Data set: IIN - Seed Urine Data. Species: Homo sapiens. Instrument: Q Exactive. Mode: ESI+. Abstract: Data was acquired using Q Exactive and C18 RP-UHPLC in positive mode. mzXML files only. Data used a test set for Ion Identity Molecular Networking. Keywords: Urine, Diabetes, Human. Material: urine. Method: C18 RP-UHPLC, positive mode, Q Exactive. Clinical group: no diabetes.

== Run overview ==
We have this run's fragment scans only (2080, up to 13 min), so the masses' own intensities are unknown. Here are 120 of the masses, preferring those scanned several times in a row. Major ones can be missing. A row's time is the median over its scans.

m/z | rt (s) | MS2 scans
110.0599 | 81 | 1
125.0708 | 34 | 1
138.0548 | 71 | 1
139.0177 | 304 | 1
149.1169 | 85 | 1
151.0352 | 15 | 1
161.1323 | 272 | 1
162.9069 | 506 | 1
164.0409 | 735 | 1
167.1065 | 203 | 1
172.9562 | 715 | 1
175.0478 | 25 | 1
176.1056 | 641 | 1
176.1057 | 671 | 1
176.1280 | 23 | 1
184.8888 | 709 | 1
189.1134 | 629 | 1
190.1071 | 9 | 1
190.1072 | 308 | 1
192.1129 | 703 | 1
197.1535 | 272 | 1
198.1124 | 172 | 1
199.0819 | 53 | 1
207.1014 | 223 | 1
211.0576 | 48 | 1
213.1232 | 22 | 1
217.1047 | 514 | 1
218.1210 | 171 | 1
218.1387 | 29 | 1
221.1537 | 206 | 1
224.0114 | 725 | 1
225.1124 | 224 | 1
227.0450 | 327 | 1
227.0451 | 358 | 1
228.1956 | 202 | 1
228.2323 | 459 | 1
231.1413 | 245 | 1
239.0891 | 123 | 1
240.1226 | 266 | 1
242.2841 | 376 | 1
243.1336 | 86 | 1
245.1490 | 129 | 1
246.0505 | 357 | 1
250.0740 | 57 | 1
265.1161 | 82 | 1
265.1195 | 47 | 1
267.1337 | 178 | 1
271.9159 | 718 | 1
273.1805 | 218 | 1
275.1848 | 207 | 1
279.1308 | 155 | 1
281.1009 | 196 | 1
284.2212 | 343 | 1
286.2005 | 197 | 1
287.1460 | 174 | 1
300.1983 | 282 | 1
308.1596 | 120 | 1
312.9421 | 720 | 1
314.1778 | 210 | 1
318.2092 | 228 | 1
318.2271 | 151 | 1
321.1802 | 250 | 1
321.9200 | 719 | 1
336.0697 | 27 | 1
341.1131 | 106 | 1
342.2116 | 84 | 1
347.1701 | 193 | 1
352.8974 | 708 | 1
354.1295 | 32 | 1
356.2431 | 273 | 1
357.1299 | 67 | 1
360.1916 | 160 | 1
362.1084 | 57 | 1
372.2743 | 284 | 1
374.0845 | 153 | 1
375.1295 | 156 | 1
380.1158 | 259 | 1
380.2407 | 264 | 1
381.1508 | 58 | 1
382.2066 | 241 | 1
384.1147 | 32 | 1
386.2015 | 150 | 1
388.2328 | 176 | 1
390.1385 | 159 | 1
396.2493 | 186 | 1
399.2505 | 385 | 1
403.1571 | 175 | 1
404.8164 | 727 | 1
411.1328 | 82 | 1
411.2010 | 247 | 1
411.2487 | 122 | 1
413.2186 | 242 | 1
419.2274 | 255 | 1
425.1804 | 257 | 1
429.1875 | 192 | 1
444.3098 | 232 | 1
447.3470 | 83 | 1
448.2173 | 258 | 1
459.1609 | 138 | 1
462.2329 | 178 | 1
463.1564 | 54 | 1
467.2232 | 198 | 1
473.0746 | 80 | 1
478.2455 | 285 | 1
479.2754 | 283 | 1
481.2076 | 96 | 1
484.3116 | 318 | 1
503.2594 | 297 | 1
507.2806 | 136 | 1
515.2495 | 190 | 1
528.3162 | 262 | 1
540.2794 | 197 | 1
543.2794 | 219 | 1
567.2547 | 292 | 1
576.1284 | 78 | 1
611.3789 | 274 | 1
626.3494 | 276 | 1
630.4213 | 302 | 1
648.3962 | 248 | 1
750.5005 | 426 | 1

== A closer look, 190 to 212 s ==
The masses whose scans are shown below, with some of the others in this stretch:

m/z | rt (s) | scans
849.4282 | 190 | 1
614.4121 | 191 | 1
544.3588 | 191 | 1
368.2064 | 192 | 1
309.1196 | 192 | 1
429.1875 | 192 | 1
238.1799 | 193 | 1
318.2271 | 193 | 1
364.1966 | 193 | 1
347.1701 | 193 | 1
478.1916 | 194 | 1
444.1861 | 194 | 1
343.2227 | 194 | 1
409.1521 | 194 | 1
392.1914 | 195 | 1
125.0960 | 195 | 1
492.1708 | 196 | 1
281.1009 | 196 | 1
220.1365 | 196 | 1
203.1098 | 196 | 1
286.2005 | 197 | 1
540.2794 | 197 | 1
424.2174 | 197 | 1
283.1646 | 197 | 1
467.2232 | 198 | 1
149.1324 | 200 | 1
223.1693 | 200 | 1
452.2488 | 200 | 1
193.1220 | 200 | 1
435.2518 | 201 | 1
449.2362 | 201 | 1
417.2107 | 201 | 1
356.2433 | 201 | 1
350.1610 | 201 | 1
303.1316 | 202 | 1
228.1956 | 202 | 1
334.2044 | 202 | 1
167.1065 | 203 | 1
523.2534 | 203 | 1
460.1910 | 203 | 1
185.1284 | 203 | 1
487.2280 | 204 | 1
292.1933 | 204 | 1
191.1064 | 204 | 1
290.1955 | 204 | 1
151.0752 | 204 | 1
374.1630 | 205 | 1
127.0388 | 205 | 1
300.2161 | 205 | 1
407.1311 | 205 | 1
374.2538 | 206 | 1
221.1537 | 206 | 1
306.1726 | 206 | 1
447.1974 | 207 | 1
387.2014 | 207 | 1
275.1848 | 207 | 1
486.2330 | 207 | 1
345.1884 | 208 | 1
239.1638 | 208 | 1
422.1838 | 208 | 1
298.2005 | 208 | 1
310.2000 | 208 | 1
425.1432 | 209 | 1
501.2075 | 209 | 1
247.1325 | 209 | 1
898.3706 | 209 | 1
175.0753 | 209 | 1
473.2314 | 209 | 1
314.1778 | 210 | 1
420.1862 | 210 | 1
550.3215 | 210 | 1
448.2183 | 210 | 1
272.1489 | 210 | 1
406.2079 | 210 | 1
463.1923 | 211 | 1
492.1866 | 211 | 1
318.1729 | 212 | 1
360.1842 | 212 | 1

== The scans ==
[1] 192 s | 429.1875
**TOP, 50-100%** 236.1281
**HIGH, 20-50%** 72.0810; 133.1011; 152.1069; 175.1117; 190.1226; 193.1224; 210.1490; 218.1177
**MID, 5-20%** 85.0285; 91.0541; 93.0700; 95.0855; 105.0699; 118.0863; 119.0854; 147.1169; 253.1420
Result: Tentative composition C19H29N2O9+. This scan alone may not settle the call. (p = 0.72).
Fragment ions: 72.0810 = C4H10N+; 85.0285 = C4H5O2+; 91.0541 = C7H7+; 93.0700 = C7H9+; 95.0855 = C7H11+; 105.0699 = C8H9+; 118.0863 = C5H12NO2+; 119.0854 = C9H11+; 133.1011 = C10H13+; 147.1169 = C11H15+; 152.1069 = C9H14NO+; 175.1117 = C12H15O+; 190.1226 = C12H16NO+; 193.1224 = C12H17O2+; 210.1490 = C12H20NO2+; 218.1177 = C13H16NO2+; 236.1281 = C13H18NO3+

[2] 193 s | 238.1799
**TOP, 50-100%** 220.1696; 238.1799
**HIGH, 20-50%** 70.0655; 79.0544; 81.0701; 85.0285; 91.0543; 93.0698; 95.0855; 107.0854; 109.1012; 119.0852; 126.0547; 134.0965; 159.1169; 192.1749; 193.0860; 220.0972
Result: The ion is C14H24NO2+. (p = 1.00).
Fragment ions: 79.0544 = C6H7+; 81.0701 = C6H9+; 85.0285 = C4H5O2+; 91.0543 = C7H7+; 93.0698 = C7H9+; 95.0855 = C7H11+; 107.0854 = C8H11+; 109.1012 = C8H13+; 119.0852 = C9H11+; 159.1169 = C12H15+; 192.1749 = C13H22N+ loss of CH2O2; 220.1696 = C14H22NO+ loss of H2O; 238.1799 = precursor

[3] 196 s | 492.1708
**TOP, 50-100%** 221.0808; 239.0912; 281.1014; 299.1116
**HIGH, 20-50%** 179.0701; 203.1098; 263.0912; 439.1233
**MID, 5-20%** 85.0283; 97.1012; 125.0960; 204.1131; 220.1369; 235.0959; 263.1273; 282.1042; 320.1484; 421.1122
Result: Ion C20H30NO13+, likely [M+NH4]+ of C20H26O13; structure open. (p = 0.98).
Fragment ions: 85.0283 = C4H5O2+; 97.1012 = C7H13+; 125.0960 = C8H13O+; 179.0701 = C10H11O3+; 221.0808 = C12H13O4+; 235.0959 = C13H15O4+; 239.0912 = C12H15O5+; 263.0912 = C14H15O5+; 263.1273 = C15H19O4+; 281.1014 = C14H17O6+; 299.1116 = C14H19O7+; 320.1484 = C17H22NO5+; 421.1122 = C20H21O10+; 439.1233 = C20H23O11+ loss of 2 H2O + NH3

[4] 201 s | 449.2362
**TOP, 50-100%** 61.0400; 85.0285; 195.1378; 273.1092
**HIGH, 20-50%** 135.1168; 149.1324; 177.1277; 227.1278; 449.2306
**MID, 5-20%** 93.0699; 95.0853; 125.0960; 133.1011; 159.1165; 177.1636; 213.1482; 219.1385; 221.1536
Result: Low-mass fragments fit 159.1165 C12H15+, 149.1324 C11H17+, 135.1168 C10H15+, 133.1011 C10H13+, 125.0960 C8H13O+, 95.0853 C7H11+, 93.0699 C7H9+, 85.0285 C4H5O2+.

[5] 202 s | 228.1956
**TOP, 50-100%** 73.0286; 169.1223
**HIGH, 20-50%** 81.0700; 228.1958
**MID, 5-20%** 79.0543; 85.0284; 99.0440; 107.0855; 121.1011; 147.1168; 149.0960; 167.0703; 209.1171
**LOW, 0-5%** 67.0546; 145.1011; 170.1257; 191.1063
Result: Ion C13H26NO2+, likely [M]+ of C13H26NO2; structure open. (p = 0.89).
Fragment ions: 67.0546 = C5H7+; 73.0286 = C3H5O2+; 79.0543 = C6H7+; 81.0700 = C6H9+; 85.0284 = C4H5O2+; 99.0440 = C5H7O2+; 107.0855 = C8H11+; 121.1011 = C9H13+; 147.1168 = C11H15+; 169.1223 = C10H17O2+ loss of C3H9N; 228.1958 = precursor

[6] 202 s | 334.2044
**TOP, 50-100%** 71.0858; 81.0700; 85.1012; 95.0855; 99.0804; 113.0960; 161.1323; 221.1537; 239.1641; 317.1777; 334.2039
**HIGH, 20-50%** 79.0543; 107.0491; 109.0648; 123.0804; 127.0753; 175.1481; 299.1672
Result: The ion is best explained as C16H32NO4S+.
Fragment ions: 71.0858 = C5H11+; 79.0543 = C6H7+; 81.0700 = C6H9+; 85.1012 = C6H13+; 95.0855 = C7H11+; 99.0804 = C6H11O+; 107.0491 = C7H7O+; 109.0648 = C7H9O+; 113.0960 = C7H13O+; 123.0804 = C8H11O+; 127.0753 = C7H11O2+; 161.1323 = C12H17+; 175.1481 = C13H19+; 221.1537 = C14H21O2+; 239.1641 = C14H23O3+; 299.1672 = C16H27O3S+ loss of H2O + NH3; 317.1777 = C16H29O4S+ loss of NH3; 334.2039 = precursor

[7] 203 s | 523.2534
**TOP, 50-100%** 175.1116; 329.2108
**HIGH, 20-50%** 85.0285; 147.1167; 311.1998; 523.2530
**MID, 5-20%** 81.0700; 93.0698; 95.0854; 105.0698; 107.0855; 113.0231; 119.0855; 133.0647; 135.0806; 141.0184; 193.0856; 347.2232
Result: Ion C27H39O10+, likely [M+H]+ of C27H38O10; structure open. (p = 0.92). Class: Steroids and steroid derivatives.
Fragment ions: 81.0700 = C6H9+; 85.0285 = C4H5O2+; 93.0698 = C7H9+; 95.0854 = C7H11+; 105.0698 = C8H9+; 107.0855 = C8H11+; 113.0231 = C5H5O3+; 119.0855 = C9H11+; 133.0647 = C9H9O+; 135.0806 = C9H11O+; 141.0184 = C6H5O4+; 147.1167 = C11H15+; 175.1116 = C12H15O+; 193.0856 = C11H13O3+; 311.1998 = C21H27O2+; 329.2108 = C21H29O3+; 523.2530 = precursor

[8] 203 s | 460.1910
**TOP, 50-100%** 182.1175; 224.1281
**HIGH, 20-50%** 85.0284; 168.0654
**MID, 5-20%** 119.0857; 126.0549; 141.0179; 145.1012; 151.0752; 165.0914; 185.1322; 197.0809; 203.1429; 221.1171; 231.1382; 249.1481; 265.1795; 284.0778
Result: Low-mass fragments fit 168.0654 C8H10NO3+, 165.0914 C10H13O2+, 145.1012 C11H13+, 126.0549 C6H8NO2+, 119.0857 C9H11+, 85.0284 C4H5O2+. Tentative formulas, best first: C19H30N3O10+, score 0.19.

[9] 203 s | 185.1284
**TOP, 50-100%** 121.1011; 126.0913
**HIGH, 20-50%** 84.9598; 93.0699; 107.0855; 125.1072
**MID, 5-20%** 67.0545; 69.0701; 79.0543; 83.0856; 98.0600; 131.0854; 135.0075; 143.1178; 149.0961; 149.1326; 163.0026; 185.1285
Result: Tentatively N-[3-(2-oxopyrrolidin-1-yl)propyl]acetamide, CC(=O)NCCCN1CCCC1=O or a related isomer (C9H16N2O2, [M+H]+). (p = 0.51).
Ranked candidates for C9H16N2O2 [M+H]+: N-[3-(2-oxopyrrolidin-1-yl)propyl]acetamide, CC(=O)NCCCN1CCCC1=O, p=26%; none of these, p=74%
Fragment ions: 67.0545 = C5H7+; 69.0701 = C5H9+; 79.0543 = C6H7+; 83.0856 = C6H11+; 93.0699 = C7H9+ loss of C2H8N2O2; 98.0600 = C5H8NO+ loss of C4H9NO; 107.0855 = C8H11+ loss of CH6N2O2; 125.1072 = C7H13N2+ loss of C2H4O2; 126.0913 = C7H12NO+ loss of C2H5NO; 143.1178 = C7H15N2O+ loss of C2H2O; 185.1285 = precursor

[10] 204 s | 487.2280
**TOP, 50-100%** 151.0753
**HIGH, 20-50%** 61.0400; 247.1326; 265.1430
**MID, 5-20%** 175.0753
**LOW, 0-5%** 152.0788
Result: Tentative composition C22H35N2O10+. This ion alone may not settle the call. (p = 0.59).
Fragment ions: 151.0753 = C9H11O2+; 175.0753 = C11H11O2+; 247.1326 = C15H19O3+; 265.1430 = C15H21O4+

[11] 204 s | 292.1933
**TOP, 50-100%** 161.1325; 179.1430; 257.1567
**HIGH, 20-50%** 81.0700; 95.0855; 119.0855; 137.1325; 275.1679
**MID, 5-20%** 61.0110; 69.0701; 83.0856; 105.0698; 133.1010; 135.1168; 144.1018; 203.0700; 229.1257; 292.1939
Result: Neutral losses: NH3 to 275.1679, H2O + NH3 to 257.1567. Tentative formulas, best first: C14H30NO3S+, score 0.83. Under C14H30NO3S+: assigned ions: 275.1679 C14H27O3S+, 257.1567 C14H25O2S+, 229.1257 C12H21O2S+, 179.1430 C12H19O+, 161.1325 C12H17+, 144.1018 C7H14NO2+, 137.1325 C10H17+, 135.1168 C10H15+, 133.1010 C10H13+, 119.0855 C9H11+, 105.0698 C8H9+, 95.0855 C7H11+, 83.0856 C6H11+, 81.0700 C6H9+, 69.0701 C5H9+, 61.0110 C2H5S+.

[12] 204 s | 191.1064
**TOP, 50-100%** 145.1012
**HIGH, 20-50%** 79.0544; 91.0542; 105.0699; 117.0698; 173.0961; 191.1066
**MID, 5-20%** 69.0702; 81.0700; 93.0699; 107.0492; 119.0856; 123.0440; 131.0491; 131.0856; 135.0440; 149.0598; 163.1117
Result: The ion is C12H15O2+. (p = 1.00).
Fragment ions: 69.0702 = C5H9+; 79.0544 = C6H7+; 81.0700 = C6H9+; 91.0542 = C7H7+; 93.0699 = C7H9+ loss of C5H6O2; 105.0699 = C8H9+ loss of C4H6O2; 107.0492 = C7H7O+ loss of C5H8O; 117.0698 = C9H9+ loss of C3H6O2; 119.0856 = C9H11+ loss of C3H4O2; 123.0440 = C7H7O2+ loss of C5H8; 131.0491 = C9H7O+ loss of C3H8O; 131.0856 = C10H11+ loss of C2H4O2; 135.0440 = C8H7O2+ loss of C4H8; 145.1012 = C11H13+ loss of CH2O2; 149.0598 = C9H9O2+ loss of C3H6; 163.1117 = C11H15O+ loss of CO; 173.0961 = C12H13O+ loss of H2O; 191.1066 = precursor

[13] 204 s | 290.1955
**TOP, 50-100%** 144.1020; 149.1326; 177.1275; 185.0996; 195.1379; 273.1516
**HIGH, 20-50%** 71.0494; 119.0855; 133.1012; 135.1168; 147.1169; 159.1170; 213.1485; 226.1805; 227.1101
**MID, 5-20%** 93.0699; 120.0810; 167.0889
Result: Tentative composition C14H28NO5+. This scan alone may not settle the call. (p = 0.75).
Fragment ions: 71.0494 = C4H7O+; 93.0699 = C7H9+; 119.0855 = C9H11+; 133.1012 = C10H13+; 135.1168 = C10H15+; 147.1169 = C11H15+; 149.1326 = C11H17+; 159.1170 = C12H15+; 177.1275 = C12H17O+; 195.1379 = C12H19O2+; 213.1485 = C12H21O3+ loss of C2H7NO2; 226.1805 = C13H24NO2+ loss of CH2O2 + H2O

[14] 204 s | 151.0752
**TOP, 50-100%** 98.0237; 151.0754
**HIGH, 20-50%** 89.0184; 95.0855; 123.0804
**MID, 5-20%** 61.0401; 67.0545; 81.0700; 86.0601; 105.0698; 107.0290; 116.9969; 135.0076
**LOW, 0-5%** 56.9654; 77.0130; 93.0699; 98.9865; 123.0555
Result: The ion is C9H11O2+.

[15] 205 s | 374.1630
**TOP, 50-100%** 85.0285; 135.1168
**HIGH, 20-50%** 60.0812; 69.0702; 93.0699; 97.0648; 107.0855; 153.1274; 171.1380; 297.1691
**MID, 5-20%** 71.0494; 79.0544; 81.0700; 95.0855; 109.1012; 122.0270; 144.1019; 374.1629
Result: The ion is C17H28NO6S+. This scan alone may not settle the call. (p = 0.97).
Fragment ions: 60.0812 = C3H10N+; 69.0702 = C5H9+; 71.0494 = C4H7O+; 79.0544 = C6H7+; 81.0700 = C6H9+; 85.0285 = C4H5O2+; 93.0699 = C7H9+; 95.0855 = C7H11+; 97.0648 = C6H9O+; 107.0855 = C8H11+; 109.1012 = C8H13+; 122.0270 = C3H8NO2S+; 135.1168 = C10H15+; 144.1019 = C7H14NO2+; 153.1274 = C10H17O+; 171.1380 = C10H19O2+; 297.1691 = C16H25O5+ loss of CH3NOS; 374.1629 = precursor

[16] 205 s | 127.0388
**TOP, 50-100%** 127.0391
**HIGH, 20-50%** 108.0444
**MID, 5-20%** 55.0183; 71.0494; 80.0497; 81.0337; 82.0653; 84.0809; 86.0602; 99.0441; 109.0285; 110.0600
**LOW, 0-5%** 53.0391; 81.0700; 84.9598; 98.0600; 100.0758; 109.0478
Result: Neutral losses: H2O to 109.0285, CO to 99.0441, CH2O2 to 81.0337. Low-mass fragments fit 109.0285 C6H5O2+, 99.0441 C5H7O2+, 81.0337 C5H5O+, 71.0494 C4H7O+, 55.0183 C3H3O+, 53.0391 C4H5+.

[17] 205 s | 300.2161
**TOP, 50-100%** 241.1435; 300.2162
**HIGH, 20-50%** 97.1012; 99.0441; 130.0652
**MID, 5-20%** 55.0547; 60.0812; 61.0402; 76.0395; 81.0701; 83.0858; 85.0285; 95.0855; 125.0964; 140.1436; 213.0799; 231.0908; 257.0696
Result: C16H30NO4+ fits the precursor's mass; [M+H]+ of C16H29NO4. Structure not assigned.
Fragment ions: 55.0547 = C4H7+; 60.0812 = C3H10N+; 76.0395 = C2H6NO2+; 81.0701 = C6H9+; 83.0858 = C6H11+; 85.0285 = C4H5O2+; 95.0855 = C7H11+; 97.1012 = C7H13+; 99.0441 = C5H7O2+; 125.0964 = C8H13O+; 130.0652 = C9H8N+; 140.1436 = C9H18N+; 241.1435 = C13H21O4+ loss of C3H9N; 300.2162 = precursor

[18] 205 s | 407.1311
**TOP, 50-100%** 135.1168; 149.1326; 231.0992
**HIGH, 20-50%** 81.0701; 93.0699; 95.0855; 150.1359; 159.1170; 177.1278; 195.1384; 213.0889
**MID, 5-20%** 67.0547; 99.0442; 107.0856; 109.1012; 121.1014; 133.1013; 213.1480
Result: Ion C18H24NaO9+, likely [M+Na]+ of C18H24O9; structure open. (p = 0.76).
Fragment ions: 67.0547 = C5H7+; 81.0701 = C6H9+; 93.0699 = C7H9+; 95.0855 = C7H11+; 99.0442 = C5H7O2+; 107.0856 = C8H11+; 109.1012 = C8H13+; 121.1014 = C9H13+; 133.1013 = C10H13+; 135.1168 = C10H15+; 149.1326 = C11H17+; 159.1170 = C12H15+; 177.1278 = C12H17O+; 195.1384 = C12H19O2+; 213.0889 = C12H14NaO2+; 213.1480 = C12H21O3+; 231.0992 = C12H16NaO3+

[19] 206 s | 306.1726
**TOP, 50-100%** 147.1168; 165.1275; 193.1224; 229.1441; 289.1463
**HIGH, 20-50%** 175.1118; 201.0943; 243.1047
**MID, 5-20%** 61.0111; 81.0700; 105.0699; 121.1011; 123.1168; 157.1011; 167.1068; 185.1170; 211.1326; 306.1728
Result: Precursor ion composition C14H28NO4S+; no structure assigned.
Fragment ions: 61.0111 = C2H5S+; 81.0700 = C6H9+; 105.0699 = C8H9+; 121.1011 = C9H13+; 123.1168 = C9H15+; 147.1168 = C11H15+; 157.1011 = C12H13+; 165.1275 = C11H17O+; 167.1068 = C10H15O2+; 175.1118 = C12H15O+; 185.1170 = C10H17O3+; 193.1224 = C12H17O2+; 201.0943 = C10H17O2S+; 211.1326 = C12H19O3+; 229.1441 = C12H21O4+ loss of C2H7NS; 243.1047 = C12H19O3S+; 289.1463 = C14H25O4S+ loss of NH3; 306.1728 = precursor

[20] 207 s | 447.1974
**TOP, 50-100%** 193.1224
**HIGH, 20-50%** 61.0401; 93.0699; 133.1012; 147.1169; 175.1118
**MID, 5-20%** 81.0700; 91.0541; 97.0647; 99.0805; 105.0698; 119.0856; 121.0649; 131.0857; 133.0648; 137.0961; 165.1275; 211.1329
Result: Low-mass fragments fit 165.1275 C11H17O+, 147.1169 C11H15+, 137.0961 C9H13O+, 133.1012 C10H13+, 131.0857 C10H11+, 121.0649 C8H9O+, 119.0856 C9H11+, 105.0698 C8H9+, 99.0805 C6H11O+, 97.0647 C6H9O+, 93.0699 C7H9+, 91.0541 C7H7+, 81.0700 C6H9+. Tentative formulas, best first: C19H31N2O10+, score 0.44; C28H31O3S+, score 0.12.

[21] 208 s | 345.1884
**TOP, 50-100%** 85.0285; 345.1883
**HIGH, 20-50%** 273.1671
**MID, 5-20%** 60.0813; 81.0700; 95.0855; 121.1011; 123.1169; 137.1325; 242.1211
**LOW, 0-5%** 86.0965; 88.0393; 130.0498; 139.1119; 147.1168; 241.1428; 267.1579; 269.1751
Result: Ion C15H30NaO7+, likely [M+Na]+ of C15H30O7; structure open. This ion alone may not settle the call. (p = 0.83).
Fragment ions: 81.0700 = C6H9+; 85.0285 = C4H5O2+; 95.0855 = C7H11+; 121.1011 = C9H13+; 123.1169 = C9H15+; 137.1325 = C10H17+; 139.1119 = C9H15O+; 147.1168 = C11H15+; 241.1428 = C13H21O4+; 267.1579 = C15H23O4+; 269.1751 = C15H25O4+; 273.1671 = C12H26NaO5+ loss of C3H4O2; 345.1883 = precursor

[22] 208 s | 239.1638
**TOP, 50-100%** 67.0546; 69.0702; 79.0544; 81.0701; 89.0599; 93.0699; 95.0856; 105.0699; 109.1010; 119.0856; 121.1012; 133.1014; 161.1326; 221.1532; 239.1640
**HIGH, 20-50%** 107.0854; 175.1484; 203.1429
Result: Neutral losses: H2O to 221.1532, 2 H2O to 203.1429, CH2O2 + H2O to 175.1484. Low-mass fragments fit 161.1326 C12H17+, 133.1014 C10H13+, 121.1012 C9H13+, 119.0856 C9H11+, 109.1010 C8H13+, 107.0854 C8H11+, 105.0699 C8H9+, 95.0856 C7H11+, 93.0699 C7H9+, 89.0599 C4H9O2+, 81.0701 C6H9+, 79.0544 C6H7+, 69.0702 C5H9+, 67.0546 C5H7+. Possible markers: 89.0599 (polyethylene glycol unit).

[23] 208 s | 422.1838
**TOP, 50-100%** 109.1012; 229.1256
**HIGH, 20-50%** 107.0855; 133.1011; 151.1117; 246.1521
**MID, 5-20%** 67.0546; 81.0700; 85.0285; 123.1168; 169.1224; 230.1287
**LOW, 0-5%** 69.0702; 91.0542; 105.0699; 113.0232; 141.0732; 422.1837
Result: Level 4: C18H32NO8S+.
Fragment ions: 67.0546 = C5H7+; 69.0702 = C5H9+; 81.0700 = C6H9+; 85.0285 = C4H5O2+; 91.0542 = C7H7+; 105.0699 = C8H9+; 107.0855 = C8H11+; 109.1012 = C8H13+; 113.0232 = C5H5O3+; 123.1168 = C9H15+; 133.1011 = C10H13+; 141.0732 = C8H13S+; 151.1117 = C10H15O+; 169.1224 = C10H17O2+; 229.1256 = C12H21O2S+; 246.1521 = C12H24NO2S+; 422.1837 = precursor

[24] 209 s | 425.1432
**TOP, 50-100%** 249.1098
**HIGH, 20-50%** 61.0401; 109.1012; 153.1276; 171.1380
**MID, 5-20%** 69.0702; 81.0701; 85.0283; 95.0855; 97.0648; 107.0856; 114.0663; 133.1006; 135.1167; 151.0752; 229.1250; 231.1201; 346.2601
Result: Tentative composition C18H26NaO10+. This scan alone may not settle the call. (p = 0.71).
Fragment ions: 69.0702 = C5H9+; 81.0701 = C6H9+; 85.0283 = C4H5O2+; 95.0855 = C7H11+; 97.0648 = C6H9O+; 107.0856 = C8H11+; 109.1012 = C8H13+; 133.1006 = C10H13+; 135.1167 = C10H15+; 151.0752 = C9H11O2+; 153.1276 = C10H17O+; 171.1380 = C10H19O2+; 231.1201 = C9H20NaO5+; 249.1098 = C12H18NaO4+

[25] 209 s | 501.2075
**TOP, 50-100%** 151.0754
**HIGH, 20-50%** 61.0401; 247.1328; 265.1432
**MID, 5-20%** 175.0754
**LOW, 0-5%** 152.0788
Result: Tentative formulas, best first: C22H33N2O11+, score 0.57. Under C22H33N2O11+: fragment formulas: 265.1432 C15H21O4+, 247.1328 C15H19O3+, 175.0754 C11H11O2+, 151.0754 C9H11O2+.

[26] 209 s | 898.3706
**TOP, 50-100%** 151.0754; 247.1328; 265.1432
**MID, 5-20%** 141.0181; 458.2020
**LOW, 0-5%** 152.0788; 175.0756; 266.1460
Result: Ion C42H60NO20+, likely [2M+NH4]+ of C21H28O10; structure open. This ion alone may not settle the call. (p = 0.76).
Fragment ions: 141.0181 = C6H5O4+; 151.0754 = C9H11O2+; 175.0756 = C11H11O2+; 247.1328 = C15H19O3+; 265.1432 = C15H21O4+; 458.2020 = C21H32NO10+

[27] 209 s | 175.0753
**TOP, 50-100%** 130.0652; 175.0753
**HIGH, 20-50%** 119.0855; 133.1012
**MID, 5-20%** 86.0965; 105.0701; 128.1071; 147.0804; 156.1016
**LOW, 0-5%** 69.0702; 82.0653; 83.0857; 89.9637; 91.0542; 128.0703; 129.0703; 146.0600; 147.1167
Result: Neutral losses: CO to 147.0804. Low-mass fragments fit 130.0652 C9H8N+, 129.0703 C10H9+, 128.1071 C7H14NO+, 119.0855 C9H11+, 105.0701 C8H9+, 91.0542 C7H7+, 86.0965 C5H12N+, 82.0653 C5H8N+, 69.0702 C5H9+. Possible markers: 130.0652 (indole methylene), 86.0965 (leucine or isoleucine immonium).

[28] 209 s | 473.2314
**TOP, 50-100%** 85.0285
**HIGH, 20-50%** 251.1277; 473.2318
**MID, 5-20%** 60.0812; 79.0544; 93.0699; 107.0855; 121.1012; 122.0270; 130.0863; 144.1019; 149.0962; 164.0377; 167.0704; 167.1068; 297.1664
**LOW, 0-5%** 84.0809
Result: Tentative composition C22H37N2O7S+. (p = 0.78).
Ranked candidates for C22H36N2O7S [M+H]+: CCC=CCC=CC(CC(=O)OC(CC(=O)[O-])C[N+](C)(C)C)SCC(NC(C)=O)C(=O)O (in silico), p=13%; none of these, p=87%
Fragment ions: 60.0812 = C3H10N+; 79.0544 = C6H7+; 84.0809 = C5H10N+; 85.0285 = C4H5O2+; 93.0699 = C7H9+; 107.0855 = C8H11+; 121.1012 = C9H13+; 122.0270 = C3H8NO2S+; 130.0863 = C6H12NO2+; 144.1019 = C7H14NO2+; 149.0962 = C10H13O+; 164.0377 = C5H10NO3S+; 167.0704 = C9H11O3+; 167.1068 = C10H15O2+; 251.1277 = C14H19O4+; 473.2318 = precursor

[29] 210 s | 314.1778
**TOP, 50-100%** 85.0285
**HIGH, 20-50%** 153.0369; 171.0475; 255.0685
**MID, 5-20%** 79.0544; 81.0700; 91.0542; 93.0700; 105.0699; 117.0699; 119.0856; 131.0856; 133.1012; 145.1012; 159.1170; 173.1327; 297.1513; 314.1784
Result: Precursor ion composition C16H28NO3S+; no structure assigned.
Fragment ions: 79.0544 = C6H7+; 81.0700 = C6H9+; 85.0285 = C4H5O2+; 91.0542 = C7H7+; 93.0700 = C7H9+; 105.0699 = C8H9+; 117.0699 = C9H9+; 119.0856 = C9H11+; 131.0856 = C10H11+; 133.1012 = C10H13+; 145.1012 = C11H13+; 153.0369 = C8H9OS+; 159.1170 = C12H15+; 171.0475 = C8H11O2S+; 173.1327 = C13H17+; 297.1513 = C16H25O3S+ loss of NH3; 314.1784 = precursor

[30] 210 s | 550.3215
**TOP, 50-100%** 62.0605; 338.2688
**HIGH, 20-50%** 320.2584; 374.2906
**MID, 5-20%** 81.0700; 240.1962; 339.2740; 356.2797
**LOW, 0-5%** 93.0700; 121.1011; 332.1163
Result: The ion is C26H48NO11+. (p = 0.99).
Fragment ions: 62.0605 = C2H8NO+; 81.0700 = C6H9+; 93.0700 = C7H9+; 121.1011 = C9H13+; 240.1962 = C14H26NO2+; 320.2584 = C20H34NO2+; 338.2688 = C20H36NO3+; 356.2797 = C20H38NO4+; 374.2906 = C20H40NO5+

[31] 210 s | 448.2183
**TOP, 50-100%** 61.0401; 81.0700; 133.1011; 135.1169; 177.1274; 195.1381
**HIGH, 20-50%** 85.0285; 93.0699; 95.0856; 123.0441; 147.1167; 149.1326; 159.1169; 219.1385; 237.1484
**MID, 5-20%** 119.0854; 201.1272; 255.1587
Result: Tentative composition C20H34NO10+. This ion alone may not settle the call. (p = 0.62).
Fragment ions: 81.0700 = C6H9+; 85.0285 = C4H5O2+; 93.0699 = C7H9+; 95.0856 = C7H11+; 119.0854 = C9H11+; 123.0441 = C7H7O2+; 133.1011 = C10H13+; 135.1169 = C10H15+; 147.1167 = C11H15+; 149.1326 = C11H17+; 159.1169 = C12H15+; 177.1274 = C12H17O+; 195.1381 = C12H19O2+; 201.1272 = C14H17O+; 219.1385 = C14H19O2+; 237.1484 = C14H21O3+; 255.1587 = C14H23O4+

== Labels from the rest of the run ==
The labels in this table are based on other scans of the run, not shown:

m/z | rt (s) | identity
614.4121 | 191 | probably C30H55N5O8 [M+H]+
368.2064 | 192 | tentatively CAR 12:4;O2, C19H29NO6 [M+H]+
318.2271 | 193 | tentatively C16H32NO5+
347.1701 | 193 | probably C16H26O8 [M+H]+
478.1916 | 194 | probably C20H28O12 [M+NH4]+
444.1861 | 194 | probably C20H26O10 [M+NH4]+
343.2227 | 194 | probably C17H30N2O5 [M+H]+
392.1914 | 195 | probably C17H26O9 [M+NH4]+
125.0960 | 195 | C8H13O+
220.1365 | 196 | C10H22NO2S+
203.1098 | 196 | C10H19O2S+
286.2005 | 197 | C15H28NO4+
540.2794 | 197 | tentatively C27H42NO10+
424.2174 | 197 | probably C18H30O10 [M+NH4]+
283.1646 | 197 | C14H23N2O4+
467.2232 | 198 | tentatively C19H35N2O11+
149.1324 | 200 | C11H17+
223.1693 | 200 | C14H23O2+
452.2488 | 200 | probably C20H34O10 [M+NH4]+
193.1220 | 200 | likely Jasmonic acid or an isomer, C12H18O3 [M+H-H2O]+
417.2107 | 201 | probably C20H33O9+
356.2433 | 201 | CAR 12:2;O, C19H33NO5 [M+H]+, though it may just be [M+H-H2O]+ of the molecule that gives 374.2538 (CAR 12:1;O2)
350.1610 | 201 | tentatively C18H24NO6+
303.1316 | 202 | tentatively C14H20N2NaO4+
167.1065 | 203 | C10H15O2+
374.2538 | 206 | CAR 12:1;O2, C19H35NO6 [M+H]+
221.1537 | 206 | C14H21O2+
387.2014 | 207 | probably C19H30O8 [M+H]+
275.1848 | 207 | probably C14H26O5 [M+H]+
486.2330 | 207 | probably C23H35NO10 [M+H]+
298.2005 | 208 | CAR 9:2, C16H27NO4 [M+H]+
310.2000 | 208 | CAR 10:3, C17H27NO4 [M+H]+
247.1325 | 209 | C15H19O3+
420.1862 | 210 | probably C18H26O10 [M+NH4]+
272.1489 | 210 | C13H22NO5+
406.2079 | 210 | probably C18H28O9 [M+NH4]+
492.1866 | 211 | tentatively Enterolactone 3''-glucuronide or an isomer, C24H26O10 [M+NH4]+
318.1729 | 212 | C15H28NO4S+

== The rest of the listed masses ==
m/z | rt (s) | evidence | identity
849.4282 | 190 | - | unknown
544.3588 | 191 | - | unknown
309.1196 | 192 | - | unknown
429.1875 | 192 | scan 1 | tentatively C19H29N2O9+
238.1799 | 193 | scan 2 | C14H24NO2+
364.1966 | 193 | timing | probably [M+NH4]+ of the molecule that gives 347.1701 (C16H26O8)
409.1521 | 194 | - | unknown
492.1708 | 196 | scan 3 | probably C20H26O13 [M+NH4]+
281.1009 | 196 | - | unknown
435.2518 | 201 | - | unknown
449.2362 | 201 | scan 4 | unknown
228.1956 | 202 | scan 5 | probably C13H26NO2 [M]+
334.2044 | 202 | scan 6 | C16H32NO4S+
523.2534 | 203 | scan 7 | probably C27H38O10 [M+H]+
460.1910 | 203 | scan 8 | unknown
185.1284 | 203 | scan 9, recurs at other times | tentatively N-[3-(2-oxopyrrolidin-1-yl)propyl]acetamide or an isomer, C9H16N2O2 [M+H]+ (perhaps background, or a peak's tail)
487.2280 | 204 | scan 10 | tentatively C22H35N2O10+
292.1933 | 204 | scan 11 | unknown
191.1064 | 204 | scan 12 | C12H15O2+
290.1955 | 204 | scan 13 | tentatively C14H28NO5+
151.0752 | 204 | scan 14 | probably C9H11O2+
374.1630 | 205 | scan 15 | probably C17H28NO6S+
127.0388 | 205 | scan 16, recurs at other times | unknown (perhaps background, or a peak's tail)
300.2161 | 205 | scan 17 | probably C16H29NO4 [M+H]+
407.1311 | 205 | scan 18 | probably C18H24O9 [M+Na]+
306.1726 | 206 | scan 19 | C14H28NO4S+
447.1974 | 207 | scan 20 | unknown
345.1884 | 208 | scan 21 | probably C15H30O7 [M+Na]+
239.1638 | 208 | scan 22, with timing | probably [M+H-2H2O]+ of the molecule that gives 275.1848 (C14H26O5)
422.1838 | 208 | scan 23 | C18H32NO8S+
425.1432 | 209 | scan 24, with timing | probably [M+Na]+ of the molecule that gives 420.1862 (C18H26O10)
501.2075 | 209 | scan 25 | unknown
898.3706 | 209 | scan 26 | probably C21H28O10 [2M+NH4]+
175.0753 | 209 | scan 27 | unknown
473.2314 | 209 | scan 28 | tentatively C22H37N2O7S+
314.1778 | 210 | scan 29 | C16H28NO3S+
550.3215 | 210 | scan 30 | C26H48NO11+
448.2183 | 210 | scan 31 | tentatively C20H34NO10+
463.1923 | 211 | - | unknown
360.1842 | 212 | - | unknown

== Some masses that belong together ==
- At 193 s, 2 masses probably come from one molecule, C16H26O8: 347.1701 [M+H]+ and 364.1966 [M+NH4]+.
- At 207 s, 2 masses probably come from one molecule, C14H26O5: 275.1848 [M+H]+ and 239.1638 [M+H-2H2O]+.
- At 210 s, 2 masses probably come from one molecule, C18H26O10: 420.1862 [M+NH4]+ and 425.1432 [M+Na]+.